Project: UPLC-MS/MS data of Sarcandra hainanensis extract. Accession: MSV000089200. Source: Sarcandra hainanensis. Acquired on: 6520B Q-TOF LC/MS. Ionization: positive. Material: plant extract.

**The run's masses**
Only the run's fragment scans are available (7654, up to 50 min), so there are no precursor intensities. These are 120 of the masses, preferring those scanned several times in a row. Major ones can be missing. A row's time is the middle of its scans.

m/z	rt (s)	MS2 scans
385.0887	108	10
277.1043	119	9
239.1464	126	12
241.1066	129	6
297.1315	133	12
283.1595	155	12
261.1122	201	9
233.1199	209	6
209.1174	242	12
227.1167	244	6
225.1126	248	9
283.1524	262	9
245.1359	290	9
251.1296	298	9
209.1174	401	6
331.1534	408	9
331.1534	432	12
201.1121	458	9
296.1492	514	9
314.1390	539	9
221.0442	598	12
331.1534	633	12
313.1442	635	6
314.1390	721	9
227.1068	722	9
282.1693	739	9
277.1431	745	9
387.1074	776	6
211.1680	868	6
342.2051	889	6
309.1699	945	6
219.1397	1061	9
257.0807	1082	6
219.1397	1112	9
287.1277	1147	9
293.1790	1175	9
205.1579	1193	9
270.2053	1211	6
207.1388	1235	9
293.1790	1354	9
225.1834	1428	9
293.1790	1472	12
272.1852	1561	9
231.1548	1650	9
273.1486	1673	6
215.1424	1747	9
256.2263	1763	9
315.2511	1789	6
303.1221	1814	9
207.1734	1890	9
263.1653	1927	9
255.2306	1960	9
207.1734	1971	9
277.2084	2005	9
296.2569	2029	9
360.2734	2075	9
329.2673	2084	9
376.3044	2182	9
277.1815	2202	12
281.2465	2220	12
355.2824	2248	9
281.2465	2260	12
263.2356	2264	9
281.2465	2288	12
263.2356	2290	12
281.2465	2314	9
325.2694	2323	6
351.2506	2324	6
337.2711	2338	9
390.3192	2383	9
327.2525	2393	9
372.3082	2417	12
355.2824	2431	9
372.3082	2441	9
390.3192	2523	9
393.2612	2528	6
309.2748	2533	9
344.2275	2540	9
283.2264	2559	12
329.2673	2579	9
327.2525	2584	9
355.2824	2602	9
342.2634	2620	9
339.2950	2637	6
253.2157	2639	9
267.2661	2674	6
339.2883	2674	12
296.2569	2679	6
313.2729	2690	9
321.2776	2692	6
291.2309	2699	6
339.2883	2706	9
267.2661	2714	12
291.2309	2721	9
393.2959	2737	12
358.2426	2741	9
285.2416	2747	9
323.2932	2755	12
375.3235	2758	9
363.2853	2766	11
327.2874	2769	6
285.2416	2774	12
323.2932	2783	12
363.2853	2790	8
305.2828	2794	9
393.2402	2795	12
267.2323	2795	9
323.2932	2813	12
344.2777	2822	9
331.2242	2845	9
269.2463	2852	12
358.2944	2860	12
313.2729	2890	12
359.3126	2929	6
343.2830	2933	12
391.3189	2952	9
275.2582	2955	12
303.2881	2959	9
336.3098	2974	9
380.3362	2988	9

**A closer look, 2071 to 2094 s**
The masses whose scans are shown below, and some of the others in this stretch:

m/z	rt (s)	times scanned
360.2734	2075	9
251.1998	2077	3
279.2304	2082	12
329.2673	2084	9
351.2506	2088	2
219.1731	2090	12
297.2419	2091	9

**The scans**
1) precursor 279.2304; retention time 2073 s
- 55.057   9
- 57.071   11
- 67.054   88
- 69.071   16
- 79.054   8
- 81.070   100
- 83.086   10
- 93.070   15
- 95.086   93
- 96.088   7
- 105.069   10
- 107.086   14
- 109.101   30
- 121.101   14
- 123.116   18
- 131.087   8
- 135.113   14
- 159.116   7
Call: The ion is C18H31O2+. Class: Fatty Acyls.
Assigned peaks: 57.071 C4H9+ | 67.054 C5H7+ | 79.054 C6H7+ | 81.070 C6H9+ | 83.086 C6H11+ | 93.070 C7H9+ | 95.086 C7H11+ | 105.069 C8H9+ | 107.086 C8H11+ | 109.101 C8H13+ | 123.116 C9H15+

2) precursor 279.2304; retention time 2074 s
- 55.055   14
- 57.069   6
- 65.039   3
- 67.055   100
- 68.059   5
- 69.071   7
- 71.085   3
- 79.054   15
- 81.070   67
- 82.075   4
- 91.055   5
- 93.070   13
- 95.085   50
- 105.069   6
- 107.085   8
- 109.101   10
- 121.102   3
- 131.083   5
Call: The ion is C18H31O2+. Class: Fatty Acyls.
Assigned peaks: 55.055 C4H7+ | 57.069 C4H9+ | 67.055 C5H7+ | 79.054 C6H7+ | 81.070 C6H9+ | 91.055 C7H7+ | 93.070 C7H9+ | 95.085 C7H11+ | 105.069 C8H9+ | 107.085 C8H11+ | 109.101 C8H13+

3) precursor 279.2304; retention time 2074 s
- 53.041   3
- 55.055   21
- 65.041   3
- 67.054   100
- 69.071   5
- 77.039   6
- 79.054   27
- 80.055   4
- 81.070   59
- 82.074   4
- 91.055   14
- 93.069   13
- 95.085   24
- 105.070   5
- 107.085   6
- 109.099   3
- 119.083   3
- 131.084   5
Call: The ion is C18H31O2+. Class: Fatty Acyls.
Assigned peaks: 55.055 C4H7+ | 67.054 C5H7+ | 69.071 C5H9+ | 77.039 C6H5+ | 79.054 C6H7+ | 81.070 C6H9+ | 91.055 C7H7+ | 93.069 C7H9+ | 95.085 C7H11+ | 105.070 C8H9+ | 107.085 C8H11+

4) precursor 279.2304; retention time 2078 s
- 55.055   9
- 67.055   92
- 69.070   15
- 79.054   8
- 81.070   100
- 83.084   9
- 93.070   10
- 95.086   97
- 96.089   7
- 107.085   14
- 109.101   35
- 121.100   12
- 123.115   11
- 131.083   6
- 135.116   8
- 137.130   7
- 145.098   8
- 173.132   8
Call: The ion is C18H31O2+. Class: Fatty Acyls.
Assigned peaks: 55.055 C4H7+ | 67.055 C5H7+ | 69.070 C5H9+ | 79.054 C6H7+ | 81.070 C6H9+ | 83.084 C6H11+ | 93.070 C7H9+ | 95.086 C7H11+ | 107.085 C8H11+ | 109.101 C8H13+ | 123.115 C9H15+ | 135.116 C10H15+

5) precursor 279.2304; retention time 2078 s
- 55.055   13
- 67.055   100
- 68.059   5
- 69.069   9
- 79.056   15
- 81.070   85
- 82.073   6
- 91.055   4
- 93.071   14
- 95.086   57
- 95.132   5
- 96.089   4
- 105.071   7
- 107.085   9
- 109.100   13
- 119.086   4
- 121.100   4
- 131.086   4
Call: The ion is C18H31O2+. Class: Fatty Acyls.
Assigned peaks: 55.055 C4H7+ | 67.055 C5H7+ | 69.069 C5H9+ | 81.070 C6H9+ | 93.071 C7H9+ | 95.086 C7H11+ | 107.085 C8H11+ | 109.100 C8H13+

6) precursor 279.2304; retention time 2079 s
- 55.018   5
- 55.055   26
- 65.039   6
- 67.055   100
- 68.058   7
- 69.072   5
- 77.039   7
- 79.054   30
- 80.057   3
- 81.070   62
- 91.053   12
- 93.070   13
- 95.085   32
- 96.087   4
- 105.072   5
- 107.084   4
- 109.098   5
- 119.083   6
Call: The ion is C18H31O2+. Class: Fatty Acyls.
Assigned peaks: 55.018 C3H3O+ | 55.055 C4H7+ | 65.039 C5H5+ | 67.055 C5H7+ | 77.039 C6H5+ | 79.054 C6H7+ | 81.070 C6H9+ | 91.053 C7H7+ | 93.070 C7H9+ | 95.085 C7H11+ | 107.084 C8H11+ | 119.083 C9H11+

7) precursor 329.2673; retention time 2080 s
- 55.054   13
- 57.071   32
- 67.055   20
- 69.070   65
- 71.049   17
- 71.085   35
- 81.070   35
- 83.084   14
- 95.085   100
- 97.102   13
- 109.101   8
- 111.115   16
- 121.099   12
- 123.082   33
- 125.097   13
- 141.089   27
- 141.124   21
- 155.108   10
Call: The ion is C19H37O4+.
Assigned peaks: 55.054 C4H7+ | 57.071 C4H9+ | 67.055 C5H7+ | 69.070 C5H9+ | 71.049 C4H7O+ | 71.085 C5H11+ | 81.070 C6H9+ | 83.084 C6H11+ | 95.085 C7H11+ | 97.102 C7H13+ | 109.101 C8H13+ | 111.115 C8H15+ | 141.089 C8H13O2+

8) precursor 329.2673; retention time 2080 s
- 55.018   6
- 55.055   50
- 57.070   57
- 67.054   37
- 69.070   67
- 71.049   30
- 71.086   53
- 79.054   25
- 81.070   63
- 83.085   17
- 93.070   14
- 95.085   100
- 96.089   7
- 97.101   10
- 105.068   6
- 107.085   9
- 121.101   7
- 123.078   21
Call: Ion C19H37O4+, likely [M+H]+ of C19H36O4; structure open. Class: Fatty Acyls.
Assigned peaks: 55.018 C3H3O+ | 55.055 C4H7+ | 57.070 C4H9+ | 67.054 C5H7+ | 69.070 C5H9+ | 71.049 C4H7O+ | 71.086 C5H11+ | 79.054 C6H7+ | 81.070 C6H9+ | 83.085 C6H11+ | 93.070 C7H9+ | 95.085 C7H11+ | 97.101 C7H13+ | 107.085 C8H11+

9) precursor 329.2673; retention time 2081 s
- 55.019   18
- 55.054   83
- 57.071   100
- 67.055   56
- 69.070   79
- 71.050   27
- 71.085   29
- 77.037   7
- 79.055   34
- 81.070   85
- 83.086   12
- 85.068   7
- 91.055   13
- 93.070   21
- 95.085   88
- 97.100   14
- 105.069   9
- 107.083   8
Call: Ion C19H37O4+, likely [M+H]+ of C19H36O4; structure open.
Assigned peaks: 55.019 C3H3O+ | 55.054 C4H7+ | 57.071 C4H9+ | 67.055 C5H7+ | 69.070 C5H9+ | 71.050 C4H7O+ | 71.085 C5H11+ | 77.037 C6H5+ | 79.055 C6H7+ | 81.070 C6H9+ | 83.086 C6H11+ | 91.055 C7H7+ | 93.070 C7H9+ | 95.085 C7H11+ | 97.100 C7H13+ | 105.069 C8H9+

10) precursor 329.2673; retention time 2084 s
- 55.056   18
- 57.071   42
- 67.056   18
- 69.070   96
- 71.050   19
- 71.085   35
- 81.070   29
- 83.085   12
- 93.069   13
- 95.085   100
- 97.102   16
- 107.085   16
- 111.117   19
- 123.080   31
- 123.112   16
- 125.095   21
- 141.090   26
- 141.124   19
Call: The ion is C19H37O4+.
Assigned peaks: 57.071 C4H9+ | 69.070 C5H9+ | 71.050 C4H7O+ | 71.085 C5H11+ | 81.070 C6H9+ | 83.085 C6H11+ | 93.069 C7H9+ | 95.085 C7H11+ | 97.102 C7H13+ | 107.085 C8H11+ | 111.117 C8H15+ | 123.080 C8H11O+ | 125.095 C8H13O+ | 141.090 C8H13O2+

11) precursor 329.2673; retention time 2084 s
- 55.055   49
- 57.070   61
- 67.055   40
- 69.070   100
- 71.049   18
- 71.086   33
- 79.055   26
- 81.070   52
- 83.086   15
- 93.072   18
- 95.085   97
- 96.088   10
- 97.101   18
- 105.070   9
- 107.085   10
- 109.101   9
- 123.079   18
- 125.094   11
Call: Ion C19H37O4+, likely [M+H]+ of C19H36O4; structure open. Class: Fatty Acyls.
Assigned peaks: 55.055 C4H7+ | 57.070 C4H9+ | 67.055 C5H7+ | 69.070 C5H9+ | 71.049 C4H7O+ | 71.086 C5H11+ | 79.055 C6H7+ | 81.070 C6H9+ | 83.086 C6H11+ | 95.085 C7H11+ | 97.101 C7H13+ | 105.070 C8H9+ | 107.085 C8H11+ | 109.101 C8H13+ | 123.079 C8H11O+ | 125.094 C8H13O+

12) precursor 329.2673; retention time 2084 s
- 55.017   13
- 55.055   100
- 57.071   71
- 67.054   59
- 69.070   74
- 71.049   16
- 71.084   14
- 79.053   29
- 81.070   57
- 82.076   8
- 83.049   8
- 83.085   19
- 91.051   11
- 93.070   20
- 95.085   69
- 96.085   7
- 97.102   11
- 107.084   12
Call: Ion C19H37O4+, likely [M+H]+ of C19H36O4; structure open.
Assigned peaks: 55.017 C3H3O+ | 55.055 C4H7+ | 57.071 C4H9+ | 67.054 C5H7+ | 69.070 C5H9+ | 71.049 C4H7O+ | 71.084 C5H11+ | 79.053 C6H7+ | 81.070 C6H9+ | 83.049 C5H7O+ | 83.085 C6H11+ | 93.070 C7H9+ | 95.085 C7H11+ | 97.102 C7H13+ | 107.084 C8H11+

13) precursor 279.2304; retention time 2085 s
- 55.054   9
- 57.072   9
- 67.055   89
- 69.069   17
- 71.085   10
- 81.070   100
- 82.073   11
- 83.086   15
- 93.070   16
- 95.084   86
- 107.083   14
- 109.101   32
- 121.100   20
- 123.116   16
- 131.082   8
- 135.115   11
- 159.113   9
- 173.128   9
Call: The ion is C18H31O2+. Class: Fatty Acyls.
Assigned peaks: 55.054 C4H7+ | 67.055 C5H7+ | 69.069 C5H9+ | 71.085 C5H11+ | 81.070 C6H9+ | 83.086 C6H11+ | 93.070 C7H9+ | 95.084 C7H11+ | 109.101 C8H13+ | 123.116 C9H15+ | 135.115 C10H15+

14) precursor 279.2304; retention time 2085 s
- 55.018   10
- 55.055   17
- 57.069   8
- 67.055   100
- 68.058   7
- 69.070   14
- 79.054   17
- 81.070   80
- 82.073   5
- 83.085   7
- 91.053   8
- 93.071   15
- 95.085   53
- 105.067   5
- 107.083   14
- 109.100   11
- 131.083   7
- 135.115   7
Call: The ion is C18H31O2+. Class: Fatty Acyls.
Assigned peaks: 55.018 C3H3O+ | 55.055 C4H7+ | 57.069 C4H9+ | 67.055 C5H7+ | 69.070 C5H9+ | 79.054 C6H7+ | 81.070 C6H9+ | 83.085 C6H11+ | 91.053 C7H7+ | 93.071 C7H9+ | 95.085 C7H11+ | 109.100 C8H13+ | 135.115 C10H15+

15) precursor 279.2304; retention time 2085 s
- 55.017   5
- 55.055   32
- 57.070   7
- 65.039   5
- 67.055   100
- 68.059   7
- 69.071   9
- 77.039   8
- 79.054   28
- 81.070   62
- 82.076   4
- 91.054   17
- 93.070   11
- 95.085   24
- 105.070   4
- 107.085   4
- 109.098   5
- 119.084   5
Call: [M+H]+ of C18H30O2. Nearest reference: FA 18:3; the fit is partial. (fatty acid).
Assigned peaks: 55.055 C4H7+ | 65.039 C5H5+ | 67.055 C5H7+ | 69.071 C5H9+ | 79.054 C6H7+ | 81.070 C6H9+ | 93.070 C7H9+ | 95.085 C7H11+

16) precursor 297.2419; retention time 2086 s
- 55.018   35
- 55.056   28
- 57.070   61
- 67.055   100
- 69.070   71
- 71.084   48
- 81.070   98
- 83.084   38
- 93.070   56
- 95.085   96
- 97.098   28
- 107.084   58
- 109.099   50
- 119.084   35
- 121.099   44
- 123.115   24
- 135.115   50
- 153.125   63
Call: A weak lead: FA 18:1;O2, C18H34O4, [M+H-H2O]+.
Assigned peaks: 55.018 C3H3O+ | 57.070 C4H9+ | 67.055 C5H7+ | 69.070 C5H9+ | 71.084 C5H11+ | 81.070 C6H9+ | 83.084 C6H11+ | 93.070 C7H9+ | 95.085 C7H11+ | 107.084 C8H11+ | 109.099 C8H13+ | 119.084 C9H11+ | 123.115 C9H15+ | 135.115 C10H15+ | 153.125 C10H17O+

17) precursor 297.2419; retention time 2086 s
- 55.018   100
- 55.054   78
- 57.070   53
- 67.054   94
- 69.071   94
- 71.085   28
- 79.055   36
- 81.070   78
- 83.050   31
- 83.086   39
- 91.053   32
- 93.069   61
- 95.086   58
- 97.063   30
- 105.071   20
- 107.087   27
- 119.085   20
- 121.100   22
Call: A weak lead: FA 18:2;O, C18H32O3, [M+H]+.
Assigned peaks: 55.018 C3H3O+ | 55.054 C4H7+ | 57.070 C4H9+ | 67.054 C5H7+ | 71.085 C5H11+ | 79.055 C6H7+ | 81.070 C6H9+ | 83.050 C5H7O+ | 83.086 C6H11+ | 91.053 C7H7+ | 93.069 C7H9+ | 95.086 C7H11+ | 97.063 C6H9O+ | 105.071 C8H9+ | 107.087 C8H11+ | 119.085 C9H11+

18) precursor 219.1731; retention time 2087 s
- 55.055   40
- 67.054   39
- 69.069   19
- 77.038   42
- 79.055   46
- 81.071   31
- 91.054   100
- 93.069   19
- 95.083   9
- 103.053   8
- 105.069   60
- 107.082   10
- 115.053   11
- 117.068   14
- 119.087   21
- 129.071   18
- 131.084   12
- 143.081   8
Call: The ion is C15H23O+. Class: Prenol lipids.
Assigned peaks: 55.055 C4H7+ | 67.054 C5H7+ | 69.069 C5H9+ | 77.038 C6H5+ | 79.055 C6H7+ | 81.071 C6H9+ | 91.054 C7H7+ | 93.069 C7H9+ | 103.053 C8H7+ | 105.069 C8H9+ | 115.053 C9H7+ | 117.068 C9H9+

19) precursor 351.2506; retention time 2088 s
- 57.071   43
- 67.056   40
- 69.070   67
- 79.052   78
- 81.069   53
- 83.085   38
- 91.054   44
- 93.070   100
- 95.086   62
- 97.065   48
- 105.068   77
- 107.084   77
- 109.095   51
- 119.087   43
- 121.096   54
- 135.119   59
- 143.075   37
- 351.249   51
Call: Appears at about the same time as scan 8, and the two masses fit one molecule, C19H36O4, as [M+H]+ there and [M+Na]+ here. The ion is then C19H36NaO4+.
Assigned peaks: 57.071 C4H9+ | 69.070 C5H9+ | 81.069 C6H9+ | 83.085 C6H11+ | 91.054 C7H7+ | 93.070 C7H9+ | 95.086 C7H11+ | 97.065 C6H9O+ | 351.249 C19H36NaO4+ (precursor)

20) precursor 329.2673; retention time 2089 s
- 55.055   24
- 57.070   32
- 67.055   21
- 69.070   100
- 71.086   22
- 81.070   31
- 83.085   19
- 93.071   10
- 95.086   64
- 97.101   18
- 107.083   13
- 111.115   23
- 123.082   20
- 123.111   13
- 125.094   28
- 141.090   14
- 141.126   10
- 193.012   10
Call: The ion is C19H37O4+.
Assigned peaks: 55.055 C4H7+ | 57.070 C4H9+ | 67.055 C5H7+ | 69.070 C5H9+ | 71.086 C5H11+ | 81.070 C6H9+ | 83.085 C6H11+ | 95.086 C7H11+ | 97.101 C7H13+ | 111.115 C8H15+ | 125.094 C8H13O+ | 141.090 C8H13O2+ | 141.126 C9H17O+

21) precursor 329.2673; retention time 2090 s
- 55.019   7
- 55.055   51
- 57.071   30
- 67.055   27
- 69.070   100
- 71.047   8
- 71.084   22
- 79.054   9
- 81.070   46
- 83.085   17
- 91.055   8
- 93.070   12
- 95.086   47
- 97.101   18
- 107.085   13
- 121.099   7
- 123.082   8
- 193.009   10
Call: Ion C19H37O4+, likely [M+H]+ of C19H36O4; structure open.
Assigned peaks: 55.055 C4H7+ | 57.071 C4H9+ | 67.055 C5H7+ | 69.070 C5H9+ | 71.047 C4H7O+ | 71.084 C5H11+ | 79.054 C6H7+ | 81.070 C6H9+ | 83.085 C6H11+ | 91.055 C7H7+ | 93.070 C7H9+ | 95.086 C7H11+ | 97.101 C7H13+ | 107.085 C8H11+

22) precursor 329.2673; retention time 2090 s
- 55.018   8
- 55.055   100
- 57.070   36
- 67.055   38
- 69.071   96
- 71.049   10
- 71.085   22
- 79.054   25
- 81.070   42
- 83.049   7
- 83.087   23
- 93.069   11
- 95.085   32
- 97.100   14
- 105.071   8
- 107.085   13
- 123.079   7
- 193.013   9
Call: Ion C19H37O4+, likely [M+H]+ of C19H36O4; structure open.
Assigned peaks: 55.018 C3H3O+ | 55.055 C4H7+ | 57.070 C4H9+ | 67.055 C5H7+ | 69.071 C5H9+ | 71.049 C4H7O+ | 71.085 C5H11+ | 79.054 C6H7+ | 81.070 C6H9+ | 83.049 C5H7O+ | 83.087 C6H11+ | 93.069 C7H9+ | 95.085 C7H11+ | 97.100 C7H13+ | 107.085 C8H11+ | 123.079 C8H11O+

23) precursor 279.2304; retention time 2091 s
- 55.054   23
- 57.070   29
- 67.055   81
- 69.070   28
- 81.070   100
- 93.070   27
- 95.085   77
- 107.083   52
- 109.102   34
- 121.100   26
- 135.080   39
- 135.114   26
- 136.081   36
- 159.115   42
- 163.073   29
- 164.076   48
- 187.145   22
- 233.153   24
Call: The ion is C18H31O2+. Class: Fatty Acyls.
Assigned peaks: 55.054 C4H7+ | 57.070 C4H9+ | 67.055 C5H7+ | 69.070 C5H9+ | 81.070 C6H9+ | 93.070 C7H9+ | 95.085 C7H11+ | 109.102 C8H13+ | 135.080 C9H11O+

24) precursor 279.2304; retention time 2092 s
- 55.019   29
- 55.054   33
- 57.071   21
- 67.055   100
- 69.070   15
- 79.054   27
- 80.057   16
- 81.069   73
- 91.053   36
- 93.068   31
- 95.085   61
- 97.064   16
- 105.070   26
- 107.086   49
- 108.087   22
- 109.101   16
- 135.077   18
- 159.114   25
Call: Best ion formula, uncertain: C18H31O2+.
Assigned peaks: 55.019 C3H3O+ | 55.054 C4H7+ | 67.055 C5H7+ | 69.070 C5H9+ | 79.054 C6H7+ | 81.069 C6H9+ | 91.053 C7H7+ | 93.068 C7H9+ | 95.085 C7H11+ | 97.064 C6H9O+ | 105.070 C8H9+ | 107.086 C8H11+ | 109.101 C8H13+

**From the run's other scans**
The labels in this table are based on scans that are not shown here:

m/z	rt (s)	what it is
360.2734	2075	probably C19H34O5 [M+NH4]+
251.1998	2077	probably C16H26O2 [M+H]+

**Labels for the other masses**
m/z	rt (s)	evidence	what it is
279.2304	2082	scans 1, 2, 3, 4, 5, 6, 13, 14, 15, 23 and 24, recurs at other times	tentatively FA 18:3 or an isomer, C18H30O2 [M+H]+ (perhaps background, or a peak's tail)
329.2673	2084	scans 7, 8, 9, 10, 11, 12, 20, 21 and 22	probably C19H36O4 [M+H]+
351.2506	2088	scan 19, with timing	probably [M+Na]+ of the molecule that gives 329.2673 (C19H36O4)
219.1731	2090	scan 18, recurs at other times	C15H23O+ (perhaps background, or a peak's tail)
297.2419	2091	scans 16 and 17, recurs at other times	tentatively FA 18:1;O2, C18H34O4 [M+H-H2O]+ (perhaps background, or a peak's tail)

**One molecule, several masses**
- At 2084 s, 2 masses probably come from one molecule, C19H36O4: 329.2673 [M+H]+ and 351.2506 [M+Na]+.